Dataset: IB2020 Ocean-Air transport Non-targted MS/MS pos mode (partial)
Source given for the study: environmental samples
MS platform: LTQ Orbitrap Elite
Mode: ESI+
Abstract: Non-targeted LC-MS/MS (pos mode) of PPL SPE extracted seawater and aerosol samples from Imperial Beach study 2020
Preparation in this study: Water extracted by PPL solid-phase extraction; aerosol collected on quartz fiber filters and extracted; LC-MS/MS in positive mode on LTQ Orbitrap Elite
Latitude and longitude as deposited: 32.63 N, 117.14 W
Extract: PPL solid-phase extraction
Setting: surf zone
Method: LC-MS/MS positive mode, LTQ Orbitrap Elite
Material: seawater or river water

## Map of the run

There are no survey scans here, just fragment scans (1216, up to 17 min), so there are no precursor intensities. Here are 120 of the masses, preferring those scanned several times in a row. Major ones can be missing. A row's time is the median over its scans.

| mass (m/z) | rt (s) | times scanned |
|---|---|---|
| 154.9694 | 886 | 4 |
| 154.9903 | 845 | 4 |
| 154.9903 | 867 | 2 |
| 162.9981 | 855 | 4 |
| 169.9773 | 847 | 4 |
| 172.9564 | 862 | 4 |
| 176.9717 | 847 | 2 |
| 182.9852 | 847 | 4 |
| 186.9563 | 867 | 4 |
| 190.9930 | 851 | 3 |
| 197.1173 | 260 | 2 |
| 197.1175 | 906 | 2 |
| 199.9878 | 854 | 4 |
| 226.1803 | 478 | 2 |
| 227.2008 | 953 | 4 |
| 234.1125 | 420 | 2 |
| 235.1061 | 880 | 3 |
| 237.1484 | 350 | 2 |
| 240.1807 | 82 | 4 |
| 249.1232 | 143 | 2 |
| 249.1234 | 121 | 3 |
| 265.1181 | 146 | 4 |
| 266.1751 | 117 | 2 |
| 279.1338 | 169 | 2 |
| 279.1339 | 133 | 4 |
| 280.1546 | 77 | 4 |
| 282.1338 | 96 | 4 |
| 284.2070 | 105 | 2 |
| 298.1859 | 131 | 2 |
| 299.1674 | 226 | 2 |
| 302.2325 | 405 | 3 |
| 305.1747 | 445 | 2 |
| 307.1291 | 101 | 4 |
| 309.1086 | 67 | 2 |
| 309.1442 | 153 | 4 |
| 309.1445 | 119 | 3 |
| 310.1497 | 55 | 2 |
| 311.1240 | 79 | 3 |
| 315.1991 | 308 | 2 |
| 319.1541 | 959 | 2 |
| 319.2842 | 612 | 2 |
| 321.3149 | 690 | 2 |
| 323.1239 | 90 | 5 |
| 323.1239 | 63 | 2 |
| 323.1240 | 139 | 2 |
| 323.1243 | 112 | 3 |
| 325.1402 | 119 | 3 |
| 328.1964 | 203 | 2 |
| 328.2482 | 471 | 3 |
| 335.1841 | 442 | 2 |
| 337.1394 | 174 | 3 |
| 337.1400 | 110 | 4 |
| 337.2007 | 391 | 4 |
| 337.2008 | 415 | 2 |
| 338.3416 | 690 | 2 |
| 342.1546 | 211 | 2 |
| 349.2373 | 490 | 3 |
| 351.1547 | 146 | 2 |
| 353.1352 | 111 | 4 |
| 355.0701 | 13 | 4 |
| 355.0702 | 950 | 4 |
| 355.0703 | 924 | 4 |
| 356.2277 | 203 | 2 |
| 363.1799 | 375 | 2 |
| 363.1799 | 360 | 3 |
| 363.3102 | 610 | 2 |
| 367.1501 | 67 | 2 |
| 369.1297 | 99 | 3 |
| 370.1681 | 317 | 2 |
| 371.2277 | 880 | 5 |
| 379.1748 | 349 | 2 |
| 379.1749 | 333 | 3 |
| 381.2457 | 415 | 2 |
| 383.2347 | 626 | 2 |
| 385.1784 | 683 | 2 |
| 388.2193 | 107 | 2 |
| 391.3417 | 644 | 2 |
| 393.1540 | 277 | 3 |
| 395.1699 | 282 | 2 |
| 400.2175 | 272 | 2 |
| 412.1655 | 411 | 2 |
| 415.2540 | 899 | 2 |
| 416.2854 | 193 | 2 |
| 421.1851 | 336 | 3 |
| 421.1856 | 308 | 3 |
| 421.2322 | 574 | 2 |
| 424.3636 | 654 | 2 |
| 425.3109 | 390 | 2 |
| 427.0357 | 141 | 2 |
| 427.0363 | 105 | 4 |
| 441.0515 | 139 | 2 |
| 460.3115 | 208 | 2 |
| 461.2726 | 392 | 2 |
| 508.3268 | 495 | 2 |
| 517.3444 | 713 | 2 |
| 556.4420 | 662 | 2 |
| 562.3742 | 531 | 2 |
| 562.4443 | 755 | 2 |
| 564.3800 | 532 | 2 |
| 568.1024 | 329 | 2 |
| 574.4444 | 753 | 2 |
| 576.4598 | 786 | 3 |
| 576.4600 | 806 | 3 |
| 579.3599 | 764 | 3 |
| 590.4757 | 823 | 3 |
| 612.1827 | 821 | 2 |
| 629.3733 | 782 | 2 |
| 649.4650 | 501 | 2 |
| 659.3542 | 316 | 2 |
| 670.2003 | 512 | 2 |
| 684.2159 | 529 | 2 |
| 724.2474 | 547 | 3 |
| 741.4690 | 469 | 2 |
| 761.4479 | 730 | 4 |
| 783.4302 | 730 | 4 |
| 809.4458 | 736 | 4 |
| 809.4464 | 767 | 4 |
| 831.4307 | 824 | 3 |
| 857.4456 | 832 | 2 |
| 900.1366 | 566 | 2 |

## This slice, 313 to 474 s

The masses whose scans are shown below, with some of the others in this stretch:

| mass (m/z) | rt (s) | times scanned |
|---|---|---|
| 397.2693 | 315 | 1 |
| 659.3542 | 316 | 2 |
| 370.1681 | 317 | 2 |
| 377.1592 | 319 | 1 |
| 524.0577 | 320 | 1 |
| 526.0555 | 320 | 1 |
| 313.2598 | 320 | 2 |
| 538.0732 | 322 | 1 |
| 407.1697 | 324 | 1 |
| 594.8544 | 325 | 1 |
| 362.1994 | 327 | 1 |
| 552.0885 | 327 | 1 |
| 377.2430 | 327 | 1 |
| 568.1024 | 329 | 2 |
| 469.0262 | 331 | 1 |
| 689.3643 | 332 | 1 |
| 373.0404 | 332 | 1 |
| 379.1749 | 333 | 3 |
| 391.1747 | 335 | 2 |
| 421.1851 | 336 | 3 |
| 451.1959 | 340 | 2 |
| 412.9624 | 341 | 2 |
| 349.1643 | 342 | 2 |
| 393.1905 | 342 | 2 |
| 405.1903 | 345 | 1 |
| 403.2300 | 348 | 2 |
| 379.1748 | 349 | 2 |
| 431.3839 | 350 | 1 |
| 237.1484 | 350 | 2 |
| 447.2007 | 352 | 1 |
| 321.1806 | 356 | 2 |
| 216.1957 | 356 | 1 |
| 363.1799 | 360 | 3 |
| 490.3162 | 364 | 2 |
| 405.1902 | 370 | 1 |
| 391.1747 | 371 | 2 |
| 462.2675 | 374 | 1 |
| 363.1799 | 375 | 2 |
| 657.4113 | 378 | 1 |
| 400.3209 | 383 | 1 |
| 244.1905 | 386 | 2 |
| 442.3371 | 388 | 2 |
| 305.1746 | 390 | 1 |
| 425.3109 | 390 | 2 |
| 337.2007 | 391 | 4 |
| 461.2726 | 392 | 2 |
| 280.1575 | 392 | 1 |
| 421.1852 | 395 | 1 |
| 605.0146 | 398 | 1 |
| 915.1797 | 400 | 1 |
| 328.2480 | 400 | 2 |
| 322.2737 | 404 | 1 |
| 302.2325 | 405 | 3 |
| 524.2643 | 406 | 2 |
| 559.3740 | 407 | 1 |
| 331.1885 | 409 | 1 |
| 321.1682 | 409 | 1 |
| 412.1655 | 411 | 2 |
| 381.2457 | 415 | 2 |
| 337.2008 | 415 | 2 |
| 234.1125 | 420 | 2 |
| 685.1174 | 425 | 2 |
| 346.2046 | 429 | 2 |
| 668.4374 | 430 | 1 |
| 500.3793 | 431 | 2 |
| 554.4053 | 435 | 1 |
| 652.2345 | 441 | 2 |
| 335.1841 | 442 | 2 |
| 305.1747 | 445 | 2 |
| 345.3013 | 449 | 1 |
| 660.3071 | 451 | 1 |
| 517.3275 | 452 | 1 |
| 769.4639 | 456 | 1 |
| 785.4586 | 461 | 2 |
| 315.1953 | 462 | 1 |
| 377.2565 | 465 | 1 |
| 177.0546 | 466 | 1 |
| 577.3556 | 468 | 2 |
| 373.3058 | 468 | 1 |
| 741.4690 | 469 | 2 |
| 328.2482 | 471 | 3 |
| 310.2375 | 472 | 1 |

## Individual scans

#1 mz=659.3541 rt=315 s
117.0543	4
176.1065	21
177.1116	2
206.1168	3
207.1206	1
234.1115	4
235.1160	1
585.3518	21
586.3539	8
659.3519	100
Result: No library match. No confident formula. Mass differences fit C2H2O3 to 585.3518. Low-mass fragments fit 117.0543 C5H9O3+.

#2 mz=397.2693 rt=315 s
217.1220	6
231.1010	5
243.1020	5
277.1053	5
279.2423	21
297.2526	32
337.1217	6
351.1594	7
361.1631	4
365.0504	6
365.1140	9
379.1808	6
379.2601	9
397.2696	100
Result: Tentative composition C21H37N2O5+.
Fragment ions:
- 217.1220 = C14H17O2+
- 279.2423 = C17H31N2O+
- 297.2526 = C17H33N2O2+
- 397.2696 = C21H37N2O5+ precursor

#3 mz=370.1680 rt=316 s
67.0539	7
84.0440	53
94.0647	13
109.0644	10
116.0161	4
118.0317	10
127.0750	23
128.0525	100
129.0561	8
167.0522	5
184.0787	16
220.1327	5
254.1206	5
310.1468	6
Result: Likely formula C18H27NO5S ([M+H]+, ion C18H28NO5S+).
Fragment ions:
- 67.0539 = C5H7+
- 84.0440 = C4H6NO+
- 94.0647 = C6H8N+
- 109.0644 = C7H9O+
- 116.0161 = C4H6NOS+
- 118.0317 = C4H8NOS+
- 127.0750 = C7H11O2+
- 128.0525 = C6H10NS+
- 167.0522 = C9H11OS+
- 184.0787 = C9H14NOS+
- 220.1327 = C13H18NO2+
- 254.1206 = C13H20NO2S+
- 310.1468 = C16H24NO3S+ (C2H4O2 lost)

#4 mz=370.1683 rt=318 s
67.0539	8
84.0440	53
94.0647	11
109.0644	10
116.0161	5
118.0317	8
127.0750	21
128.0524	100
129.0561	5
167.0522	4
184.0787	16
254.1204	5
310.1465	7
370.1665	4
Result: Likely formula C18H27NO5S ([M+H]+, ion C18H28NO5S+).
Fragment ions:
- 67.0539 = C5H7+
- 84.0440 = C4H6NO+
- 94.0647 = C6H8N+
- 109.0644 = C7H9O+
- 116.0161 = C4H6NOS+
- 118.0317 = C4H8NOS+
- 127.0750 = C7H11O2+
- 128.0524 = C6H10NS+
- 184.0787 = C9H14NOS+
- 254.1204 = C13H20NO2S+
- 310.1465 = C16H24NO3S+ (C2H4O2 lost)
- 370.1665 = C18H28NO5S+ precursor

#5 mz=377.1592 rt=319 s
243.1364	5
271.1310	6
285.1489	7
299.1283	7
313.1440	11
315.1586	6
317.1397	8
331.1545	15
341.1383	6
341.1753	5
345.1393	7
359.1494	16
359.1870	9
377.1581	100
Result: Ion formula C20H25O7+; adduct and structure open. This scan alone may not settle the call.

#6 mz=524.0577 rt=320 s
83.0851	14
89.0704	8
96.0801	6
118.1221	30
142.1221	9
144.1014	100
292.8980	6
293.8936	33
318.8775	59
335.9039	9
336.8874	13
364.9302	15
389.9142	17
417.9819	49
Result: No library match. Formula candidates: C22H24BrClN3O5+, score 0.08. Low-mass fragments fit 144.1014 C7H14NO2+, 142.1221 C8H16NO+, 118.1221 C6H16NO+, 96.0801 C6H10N+, 89.0704 C3H9N2O+, 83.0851 C6H11+.

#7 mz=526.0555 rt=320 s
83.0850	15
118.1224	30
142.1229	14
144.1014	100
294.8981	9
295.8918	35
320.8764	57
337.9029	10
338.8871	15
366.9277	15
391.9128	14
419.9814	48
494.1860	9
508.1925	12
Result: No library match. No confident formula. Low-mass fragments fit 144.1014 C7H14NO2+, 118.1224 C6H16NO+, 83.0850 C6H11+.

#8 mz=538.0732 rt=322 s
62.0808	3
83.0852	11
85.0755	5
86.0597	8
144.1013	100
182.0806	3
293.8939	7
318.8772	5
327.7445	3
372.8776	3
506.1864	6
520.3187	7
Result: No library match. No confident formula. Low-mass fragments fit 144.1013 C7H14NO2+, 86.0597 C4H8NO+, 83.0852 C6H11+.

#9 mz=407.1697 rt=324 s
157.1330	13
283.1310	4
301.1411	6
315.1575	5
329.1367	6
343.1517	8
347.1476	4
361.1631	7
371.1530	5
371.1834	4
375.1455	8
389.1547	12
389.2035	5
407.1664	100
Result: Ion formula C21H27O8+; adduct and structure open. This scan alone may not settle the call.

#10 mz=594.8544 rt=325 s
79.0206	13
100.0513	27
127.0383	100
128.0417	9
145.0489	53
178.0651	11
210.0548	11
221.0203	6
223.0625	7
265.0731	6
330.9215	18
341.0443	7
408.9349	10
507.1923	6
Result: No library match. No confident formula. Low-mass fragments fit 145.0489 C6H9O4+, 127.0383 C6H7O3+.

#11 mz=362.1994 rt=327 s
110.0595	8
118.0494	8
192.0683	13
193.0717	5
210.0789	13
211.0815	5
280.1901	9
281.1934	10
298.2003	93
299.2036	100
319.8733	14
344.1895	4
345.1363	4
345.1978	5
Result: Tentative composition C17H32NO5S+. This scan alone may not settle the call.
Fragment ions:
- 110.0595 = C6H8NO+
- 118.0494 = C4H8NO3+
- 192.0683 = C7H14NO3S+
- 210.0789 = C7H16NO4S+
- 280.1901 = C16H26NO3+
- 298.2003 = C16H28NO4+ (CH4OS lost)

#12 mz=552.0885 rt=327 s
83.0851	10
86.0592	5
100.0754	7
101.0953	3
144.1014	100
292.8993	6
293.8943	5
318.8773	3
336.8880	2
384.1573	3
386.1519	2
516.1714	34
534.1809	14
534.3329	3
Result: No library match. No confident formula. Low-mass fragments fit 144.1014 C7H14NO2+, 100.0754 C5H10NO+, 86.0592 C4H8NO+, 83.0851 C6H11+.

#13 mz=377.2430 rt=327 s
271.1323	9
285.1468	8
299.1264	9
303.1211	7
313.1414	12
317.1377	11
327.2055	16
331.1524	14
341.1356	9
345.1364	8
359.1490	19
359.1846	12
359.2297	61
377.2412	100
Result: Tentative composition C21H33N2O4+.

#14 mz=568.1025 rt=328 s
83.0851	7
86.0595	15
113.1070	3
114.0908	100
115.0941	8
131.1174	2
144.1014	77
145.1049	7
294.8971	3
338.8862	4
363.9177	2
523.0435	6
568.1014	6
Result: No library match. No confident formula. Low-mass fragments fit 144.1014 C7H14NO2+, 114.0908 C6H12NO+, 86.0595 C4H8NO+, 83.0851 C6H11+.

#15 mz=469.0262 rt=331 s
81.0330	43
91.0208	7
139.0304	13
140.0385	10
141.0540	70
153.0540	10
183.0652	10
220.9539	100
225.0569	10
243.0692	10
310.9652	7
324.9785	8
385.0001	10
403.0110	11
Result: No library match. No confident formula. Low-mass fragments fit 153.0540 C8H9O3+, 141.0540 C7H9O3+, 81.0330 C5H5O+.

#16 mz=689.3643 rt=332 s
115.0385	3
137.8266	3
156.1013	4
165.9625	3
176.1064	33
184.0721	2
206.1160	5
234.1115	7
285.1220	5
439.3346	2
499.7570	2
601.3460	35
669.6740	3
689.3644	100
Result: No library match. No confident formula. Low-mass fragments fit 156.1013 C8H14NO2+, 115.0385 C5H7O3+.

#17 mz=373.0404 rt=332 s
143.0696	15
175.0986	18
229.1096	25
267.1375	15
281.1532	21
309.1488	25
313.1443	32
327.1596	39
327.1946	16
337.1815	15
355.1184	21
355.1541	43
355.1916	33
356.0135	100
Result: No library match. No confident formula. Mass differences fit NH3 to 356.0135. Low-mass fragments fit 143.0696 C7H11O3+.

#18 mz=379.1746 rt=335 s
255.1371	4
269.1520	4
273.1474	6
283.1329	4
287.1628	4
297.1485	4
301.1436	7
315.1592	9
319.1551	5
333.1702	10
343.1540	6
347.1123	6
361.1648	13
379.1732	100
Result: Likely formula C20H26O7 ([M+H]+, ion C20H27O7+).

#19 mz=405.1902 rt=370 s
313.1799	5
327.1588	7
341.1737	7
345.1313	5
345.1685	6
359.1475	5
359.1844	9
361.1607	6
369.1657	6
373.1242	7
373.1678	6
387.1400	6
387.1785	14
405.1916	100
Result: Likely formula C22H28O7 ([M+H]+, ion C22H29O7+).
Fragment ions:
- 327.1588 = C20H23O4+ (C2H6O3 lost)
- 341.1737 = C21H25O4+ (CH2O2 + H2O lost)
- 345.1313 = C19H21O6+ (C3H8O lost)
- 345.1685 = C20H25O5+ (C2H4O2 lost)
- 359.1475 = C20H23O6+ (C2H6O lost)
- 359.1844 = C21H27O5+ (CH2O2 lost)
- 387.1785 = C22H27O6+ (H2O lost)
- 405.1916 = C22H29O7+ precursor

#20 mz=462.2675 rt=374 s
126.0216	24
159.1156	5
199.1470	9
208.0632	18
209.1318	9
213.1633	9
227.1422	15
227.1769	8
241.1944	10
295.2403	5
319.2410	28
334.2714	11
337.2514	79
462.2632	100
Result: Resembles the [M+H-2H2O]+ spectrum of Taurodeoxycholic acid (CC(CCC(=O)NCCS(=O)(=O)O)C1CCC2C3CCC4CC(O)CCC4(C)C3CC(O)C12C, m/z 464.2829); the precursor differs by -H2. Ion formula C26H40NO4S+. Treat the relationship as a lead only.
Fragment ions:
- 126.0216 = C2H8NO3S+
- 159.1156 = C12H15+
- 199.1470 = C15H19+
- 208.0632 = C7H14NO4S+
- 209.1318 = C16H17+
- 213.1633 = C16H21+
- 227.1422 = C16H19O+
- 241.1944 = C18H25+
- 319.2410 = C24H31+
- 337.2514 = C24H33O+
- 462.2632 = C26H40NO4S+ precursor

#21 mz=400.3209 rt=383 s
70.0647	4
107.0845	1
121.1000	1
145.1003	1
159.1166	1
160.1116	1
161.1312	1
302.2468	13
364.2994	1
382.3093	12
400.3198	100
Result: Ion formula C26H42NO2+; adduct and structure open.
Fragment ions:
- 70.0647 = C4H8N+
- 107.0845 = C8H11+
- 159.1166 = C12H15+
- 160.1116 = C11H14N+
- 302.2468 = C20H32NO+ (C6H10O lost)
- 364.2994 = C26H38N+ (2 H2O lost)
- 382.3093 = C26H40NO+ (H2O lost)
- 400.3198 = C26H42NO2+ precursor

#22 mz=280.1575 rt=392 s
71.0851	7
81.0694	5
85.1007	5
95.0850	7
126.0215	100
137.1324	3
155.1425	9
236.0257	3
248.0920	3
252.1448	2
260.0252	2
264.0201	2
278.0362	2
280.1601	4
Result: Likely formula C12H25NO4S ([M+H]+, ion C12H26NO4S+).
Fragment ions:
- 71.0851 = C5H11+
- 81.0694 = C6H9+
- 85.1007 = C6H13+
- 95.0850 = C7H11+
- 126.0215 = C2H8NO3S+
- 155.1425 = C10H19O+

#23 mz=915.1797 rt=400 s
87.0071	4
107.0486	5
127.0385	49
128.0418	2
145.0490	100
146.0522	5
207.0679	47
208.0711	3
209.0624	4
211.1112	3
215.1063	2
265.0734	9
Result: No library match. No confident formula. Low-mass fragments fit 145.0490 C6H9O4+, 127.0385 C6H7O3+.

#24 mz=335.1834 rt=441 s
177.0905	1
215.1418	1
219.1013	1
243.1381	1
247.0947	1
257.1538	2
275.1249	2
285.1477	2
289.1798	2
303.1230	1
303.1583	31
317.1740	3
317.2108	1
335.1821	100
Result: Ion formula C19H27O5+; adduct and structure open.
Fragment ions:
- 219.1013 = C13H15O3+
- 285.1477 = C18H21O3+
- 303.1583 = C18H23O4+ (CH4O lost)
- 317.1740 = C19H25O4+ (H2O lost)
- 335.1821 = C19H27O5+ precursor

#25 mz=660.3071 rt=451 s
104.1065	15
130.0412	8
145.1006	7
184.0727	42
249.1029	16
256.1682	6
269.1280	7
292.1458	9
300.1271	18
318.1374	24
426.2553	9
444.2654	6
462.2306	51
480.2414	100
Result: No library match. No confident formula. Mass differences fit C6H12O6 to 480.2414. Low-mass fragments fit 145.1006 C11H13+, 104.1065 C5H14NO+. Commonly read as 104.1065 (choline), though other structures fit.

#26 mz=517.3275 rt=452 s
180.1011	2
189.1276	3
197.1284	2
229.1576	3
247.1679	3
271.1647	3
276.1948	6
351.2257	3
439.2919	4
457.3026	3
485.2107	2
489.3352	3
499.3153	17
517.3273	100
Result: Ion formula C29H45N2O6+; adduct and structure open.
Fragment ions:
- 180.1011 = C10H14NO2+
- 189.1276 = C13H17O+
- 197.1284 = C10H17N2O2+
- 229.1576 = C16H21O+
- 247.1679 = C16H23O2+
- 271.1647 = C13H23N2O4+
- 276.1948 = C17H26NO2+
- 351.2257 = C19H31N2O4+
- 439.2919 = C24H41NO6+•
- 499.3153 = C29H43N2O5+ (H2O lost)
- 517.3273 = C29H45N2O6+ precursor

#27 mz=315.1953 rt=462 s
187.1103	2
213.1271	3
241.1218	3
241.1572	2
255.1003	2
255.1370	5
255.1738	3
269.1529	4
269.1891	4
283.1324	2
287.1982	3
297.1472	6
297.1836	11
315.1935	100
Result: Ion formula C20H27O3+; adduct and structure open.
Fragment ions:
- 187.1103 = C13H15O+
- 213.1271 = C15H17O+
- 241.1218 = C16H17O2+ (C4H10O lost)
- 241.1572 = C17H21O+ (C3H6O2 lost)
- 255.1370 = C17H19O2+ (C3H8O lost)
- 255.1738 = C18H23O+ (C2H4O2 lost)
- 269.1529 = C18H21O2+ (C2H6O lost)
- 269.1891 = C19H25O+ (CH2O2 lost)
- 297.1836 = C20H25O2+ (H2O lost)
- 315.1935 = C20H27O3+ precursor

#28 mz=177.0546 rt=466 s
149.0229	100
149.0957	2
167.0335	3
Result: Ion formula C10H9O3+; adduct and structure open.
Fragment ions:
- 149.0229 = C8H5O3+ (C2H4 lost)

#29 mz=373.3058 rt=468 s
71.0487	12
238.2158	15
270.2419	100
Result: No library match. Formula candidates: C20H41N2O4+, score 0.85. Top candidate: [M+H]+ of C20H40N2O4. Under C20H41N2O4+: peaks explained: 270.2419 C16H32NO2+, 238.2158 C15H28NO+, 71.0487 C4H7O+.

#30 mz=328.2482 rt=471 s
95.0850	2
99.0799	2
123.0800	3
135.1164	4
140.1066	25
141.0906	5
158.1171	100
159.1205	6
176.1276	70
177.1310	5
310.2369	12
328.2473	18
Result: [M+H]+ of C18H33NO4; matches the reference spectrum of CC(C)CC1NC(=O)CCCCCCCC(C)OC(=O)CC1O.
Fragment ions:
- 123.0800 = C8H11O+
- 135.1164 = C10H15+
- 140.1066 = C8H14NO+
- 158.1171 = C8H16NO2+
- 176.1276 = C8H18NO3+
- 310.2369 = C18H32NO3+ (H2O lost)
- 328.2473 = C18H34NO4+ precursor

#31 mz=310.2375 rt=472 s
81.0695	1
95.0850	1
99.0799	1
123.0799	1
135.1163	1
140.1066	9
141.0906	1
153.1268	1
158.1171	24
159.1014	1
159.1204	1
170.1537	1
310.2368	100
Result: Elutes with scan 30, and together they fit one molecule, C18H33NO4, as [M+H]+ there and [M+H-H2O]+ here. That would make the ion C18H32NO3+.
Fragment ions:
- 99.0799 = C6H11O+
- 123.0799 = C8H11O+
- 140.1066 = C8H14NO+
- 141.0906 = C8H13O2+
- 158.1171 = C8H16NO2+
- 310.2368 = C18H32NO3+ precursor

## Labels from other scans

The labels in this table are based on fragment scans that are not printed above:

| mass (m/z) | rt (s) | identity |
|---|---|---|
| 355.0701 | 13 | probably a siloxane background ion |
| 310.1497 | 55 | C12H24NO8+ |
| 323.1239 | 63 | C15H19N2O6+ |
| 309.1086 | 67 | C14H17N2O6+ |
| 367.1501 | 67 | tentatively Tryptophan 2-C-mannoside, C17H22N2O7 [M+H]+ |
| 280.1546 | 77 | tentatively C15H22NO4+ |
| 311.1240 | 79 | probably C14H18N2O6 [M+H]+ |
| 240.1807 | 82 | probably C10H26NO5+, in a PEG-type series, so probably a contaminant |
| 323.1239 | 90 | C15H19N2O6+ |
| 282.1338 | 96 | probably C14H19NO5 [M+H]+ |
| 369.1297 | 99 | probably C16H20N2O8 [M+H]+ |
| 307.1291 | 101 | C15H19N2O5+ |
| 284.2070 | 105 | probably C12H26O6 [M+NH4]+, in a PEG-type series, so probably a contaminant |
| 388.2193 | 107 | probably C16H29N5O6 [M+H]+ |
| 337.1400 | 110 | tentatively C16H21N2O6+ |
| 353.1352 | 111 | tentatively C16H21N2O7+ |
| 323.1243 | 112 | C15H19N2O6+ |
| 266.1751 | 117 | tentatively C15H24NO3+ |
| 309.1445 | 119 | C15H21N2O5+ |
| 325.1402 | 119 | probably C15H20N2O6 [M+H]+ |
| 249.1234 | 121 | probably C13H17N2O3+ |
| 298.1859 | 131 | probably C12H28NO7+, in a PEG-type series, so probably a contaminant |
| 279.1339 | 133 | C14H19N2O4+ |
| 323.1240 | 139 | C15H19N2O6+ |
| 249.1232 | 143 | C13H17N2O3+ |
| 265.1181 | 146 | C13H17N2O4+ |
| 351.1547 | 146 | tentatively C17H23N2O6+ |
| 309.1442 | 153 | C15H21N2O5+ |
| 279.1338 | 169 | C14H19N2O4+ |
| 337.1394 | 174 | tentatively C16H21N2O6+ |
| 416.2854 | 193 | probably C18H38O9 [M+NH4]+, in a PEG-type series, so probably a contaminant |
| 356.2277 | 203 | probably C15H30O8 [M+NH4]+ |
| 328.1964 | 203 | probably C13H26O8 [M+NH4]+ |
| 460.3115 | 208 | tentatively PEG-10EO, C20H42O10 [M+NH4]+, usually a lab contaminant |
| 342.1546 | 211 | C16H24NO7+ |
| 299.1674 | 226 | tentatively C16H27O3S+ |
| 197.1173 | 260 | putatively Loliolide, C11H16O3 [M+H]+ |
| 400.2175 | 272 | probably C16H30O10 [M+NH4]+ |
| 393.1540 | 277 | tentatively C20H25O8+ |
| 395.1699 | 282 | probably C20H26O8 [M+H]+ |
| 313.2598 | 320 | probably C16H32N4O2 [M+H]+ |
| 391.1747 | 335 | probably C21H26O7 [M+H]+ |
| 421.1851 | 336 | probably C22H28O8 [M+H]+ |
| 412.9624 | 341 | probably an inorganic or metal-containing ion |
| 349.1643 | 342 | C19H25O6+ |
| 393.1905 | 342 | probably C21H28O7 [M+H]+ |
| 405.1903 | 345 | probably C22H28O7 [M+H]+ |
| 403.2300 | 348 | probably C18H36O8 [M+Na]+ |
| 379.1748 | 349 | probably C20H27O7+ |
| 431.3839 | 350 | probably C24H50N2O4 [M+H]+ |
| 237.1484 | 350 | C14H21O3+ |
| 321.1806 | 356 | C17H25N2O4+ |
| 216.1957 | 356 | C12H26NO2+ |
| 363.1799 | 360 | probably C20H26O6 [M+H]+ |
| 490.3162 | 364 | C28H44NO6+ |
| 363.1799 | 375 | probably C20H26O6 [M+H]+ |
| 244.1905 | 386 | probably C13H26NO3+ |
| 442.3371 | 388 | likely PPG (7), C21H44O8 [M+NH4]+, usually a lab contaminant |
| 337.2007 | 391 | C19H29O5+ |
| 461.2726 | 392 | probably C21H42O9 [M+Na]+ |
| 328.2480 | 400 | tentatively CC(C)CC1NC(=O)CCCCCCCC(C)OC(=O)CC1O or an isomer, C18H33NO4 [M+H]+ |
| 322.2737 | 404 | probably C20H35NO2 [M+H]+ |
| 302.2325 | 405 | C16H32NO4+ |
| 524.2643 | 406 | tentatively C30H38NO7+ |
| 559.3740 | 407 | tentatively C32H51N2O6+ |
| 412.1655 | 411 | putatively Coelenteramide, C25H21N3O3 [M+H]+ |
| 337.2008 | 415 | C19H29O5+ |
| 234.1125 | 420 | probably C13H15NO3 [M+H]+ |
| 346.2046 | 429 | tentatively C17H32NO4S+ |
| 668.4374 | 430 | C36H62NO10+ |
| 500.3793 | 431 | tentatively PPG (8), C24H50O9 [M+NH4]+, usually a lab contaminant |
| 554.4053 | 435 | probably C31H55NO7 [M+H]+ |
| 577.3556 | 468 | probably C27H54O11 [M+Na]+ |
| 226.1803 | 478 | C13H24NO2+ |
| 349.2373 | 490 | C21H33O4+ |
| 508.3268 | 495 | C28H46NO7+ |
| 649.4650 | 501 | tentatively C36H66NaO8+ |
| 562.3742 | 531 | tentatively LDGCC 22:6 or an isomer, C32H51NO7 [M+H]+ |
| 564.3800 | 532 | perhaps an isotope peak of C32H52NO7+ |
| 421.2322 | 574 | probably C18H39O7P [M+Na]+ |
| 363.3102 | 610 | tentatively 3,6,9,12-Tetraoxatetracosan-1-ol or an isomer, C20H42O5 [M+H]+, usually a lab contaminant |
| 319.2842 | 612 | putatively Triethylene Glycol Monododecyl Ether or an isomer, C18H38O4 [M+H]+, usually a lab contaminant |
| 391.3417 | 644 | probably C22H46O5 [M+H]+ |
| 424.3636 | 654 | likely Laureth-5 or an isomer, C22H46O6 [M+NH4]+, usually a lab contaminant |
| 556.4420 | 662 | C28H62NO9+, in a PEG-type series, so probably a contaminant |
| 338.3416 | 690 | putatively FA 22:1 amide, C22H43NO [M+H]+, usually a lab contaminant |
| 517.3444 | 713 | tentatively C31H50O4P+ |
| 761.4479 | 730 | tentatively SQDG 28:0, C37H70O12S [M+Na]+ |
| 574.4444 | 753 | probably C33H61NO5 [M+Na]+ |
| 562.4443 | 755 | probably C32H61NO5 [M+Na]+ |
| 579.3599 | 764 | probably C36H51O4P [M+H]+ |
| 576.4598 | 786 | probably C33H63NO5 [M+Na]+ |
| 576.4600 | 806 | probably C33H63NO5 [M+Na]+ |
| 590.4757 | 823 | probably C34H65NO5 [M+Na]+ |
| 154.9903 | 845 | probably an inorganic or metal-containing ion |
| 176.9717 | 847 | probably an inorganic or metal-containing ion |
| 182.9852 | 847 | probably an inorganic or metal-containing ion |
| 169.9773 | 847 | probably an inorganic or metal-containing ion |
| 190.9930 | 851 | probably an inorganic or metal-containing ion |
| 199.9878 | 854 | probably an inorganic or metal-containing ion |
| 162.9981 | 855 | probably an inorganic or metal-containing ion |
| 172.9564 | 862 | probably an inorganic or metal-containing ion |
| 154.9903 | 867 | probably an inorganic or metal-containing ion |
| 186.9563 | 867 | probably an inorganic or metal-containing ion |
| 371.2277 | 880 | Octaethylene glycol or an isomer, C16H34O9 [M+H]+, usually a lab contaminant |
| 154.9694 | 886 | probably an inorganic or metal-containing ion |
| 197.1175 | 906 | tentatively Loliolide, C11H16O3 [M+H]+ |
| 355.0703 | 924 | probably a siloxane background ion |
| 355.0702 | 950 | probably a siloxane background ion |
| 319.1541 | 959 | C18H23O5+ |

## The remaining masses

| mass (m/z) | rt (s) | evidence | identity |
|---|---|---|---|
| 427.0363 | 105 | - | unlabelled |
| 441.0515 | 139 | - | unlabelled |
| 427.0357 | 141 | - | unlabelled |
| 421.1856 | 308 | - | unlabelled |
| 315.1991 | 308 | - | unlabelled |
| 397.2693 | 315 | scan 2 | tentatively C21H37N2O5+ |
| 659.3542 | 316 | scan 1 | unlabelled |
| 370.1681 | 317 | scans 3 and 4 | probably C18H27NO5S [M+H]+ |
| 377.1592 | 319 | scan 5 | probably C20H25O7+ |
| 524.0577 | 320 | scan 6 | unlabelled |
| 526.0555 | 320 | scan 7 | unlabelled |
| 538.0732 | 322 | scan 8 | unlabelled |
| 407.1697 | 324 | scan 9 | probably C21H27O8+ |
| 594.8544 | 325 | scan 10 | unlabelled |
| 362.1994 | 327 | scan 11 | tentatively C17H32NO5S+ |
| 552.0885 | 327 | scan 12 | unlabelled |
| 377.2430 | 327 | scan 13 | tentatively C21H33N2O4+ |
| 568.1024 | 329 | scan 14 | unlabelled |
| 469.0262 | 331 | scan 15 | unlabelled |
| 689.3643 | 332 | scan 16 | unlabelled |
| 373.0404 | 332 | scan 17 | unlabelled |
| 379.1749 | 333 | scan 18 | probably C20H26O7 [M+H]+ |
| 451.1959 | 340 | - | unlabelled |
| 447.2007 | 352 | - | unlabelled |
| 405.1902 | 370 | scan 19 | probably C22H28O7 [M+H]+ |
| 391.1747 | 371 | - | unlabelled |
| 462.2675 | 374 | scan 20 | C26H40NO4S+ |
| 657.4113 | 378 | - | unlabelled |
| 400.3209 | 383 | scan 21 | C26H42NO2+ |
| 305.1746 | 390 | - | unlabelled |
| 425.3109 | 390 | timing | probably [M+H]+ of the molecule that gives 442.3371 (likely PPG (7)), usually a lab contaminant |
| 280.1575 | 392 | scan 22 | probably C12H25NO4S [M+H]+ |
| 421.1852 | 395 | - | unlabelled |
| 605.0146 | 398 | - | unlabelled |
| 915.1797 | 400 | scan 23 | unlabelled |
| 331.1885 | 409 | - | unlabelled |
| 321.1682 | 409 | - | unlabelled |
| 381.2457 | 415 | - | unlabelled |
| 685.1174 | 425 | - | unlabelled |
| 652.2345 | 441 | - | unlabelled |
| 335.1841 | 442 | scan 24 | C19H27O5+ |
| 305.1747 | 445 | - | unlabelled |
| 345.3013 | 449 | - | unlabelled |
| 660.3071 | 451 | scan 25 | unlabelled |
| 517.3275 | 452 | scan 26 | C29H45N2O6+ |
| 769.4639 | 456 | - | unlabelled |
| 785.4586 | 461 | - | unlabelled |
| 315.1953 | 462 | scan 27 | C20H27O3+ |
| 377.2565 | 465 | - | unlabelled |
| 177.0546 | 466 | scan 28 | C10H9O3+ |
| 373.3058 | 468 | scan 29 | unlabelled |
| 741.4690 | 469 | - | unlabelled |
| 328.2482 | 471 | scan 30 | putatively CC(C)CC1NC(=O)CCCCCCCC(C)OC(=O)CC1O, C18H33NO4 [M+H]+ |
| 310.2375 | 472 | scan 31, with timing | probably [M+H-H2O]+ of the molecule that gives 328.2482 (putatively CC(C)CC1NC(=O)CCCCCCCC(C)OC(=O)CC1O) |
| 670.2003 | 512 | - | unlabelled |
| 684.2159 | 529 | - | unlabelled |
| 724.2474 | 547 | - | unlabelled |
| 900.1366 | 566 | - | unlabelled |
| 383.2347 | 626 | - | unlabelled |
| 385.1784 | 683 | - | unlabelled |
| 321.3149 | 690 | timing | probably [M+H-NH3]+ of the molecule that gives 338.3416 (putatively FA 22:1 amide), usually a lab contaminant |
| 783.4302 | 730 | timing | probably [M+2Na-H]+ of the molecule that gives 761.4479 (tentatively SQDG 28:0) |
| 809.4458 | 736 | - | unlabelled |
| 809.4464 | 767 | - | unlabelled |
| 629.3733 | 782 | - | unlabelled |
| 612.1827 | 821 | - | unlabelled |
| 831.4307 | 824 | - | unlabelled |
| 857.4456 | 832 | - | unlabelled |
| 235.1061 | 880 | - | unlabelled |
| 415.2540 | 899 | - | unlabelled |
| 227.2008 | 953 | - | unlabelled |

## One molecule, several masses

- At 388 s, 2 masses probably come from one molecule, likely PPG (7) (C21H44O8), usually a lab contaminant: 442.3371 [M+NH4]+ and 425.3109 [M+H]+.
- At 471 s, 2 masses probably come from one molecule, putatively CC(C)CC1NC(=O)CCCCCCCC(C)OC(=O)CC1O (C18H33NO4): 328.2482 [M+H]+ and 310.2375 [M+H-H2O]+.
- At 690 s, 2 masses probably come from one molecule, putatively FA 22:1 amide (C22H43NO), usually a lab contaminant: 338.3416 [M+H]+ and 321.3149 [M+H-NH3]+.
- At 730 s, 2 masses probably come from one molecule, tentatively SQDG 28:0 (C37H70O12S): 761.4479 [M+Na]+ and 783.4302 [M+2Na-H]+.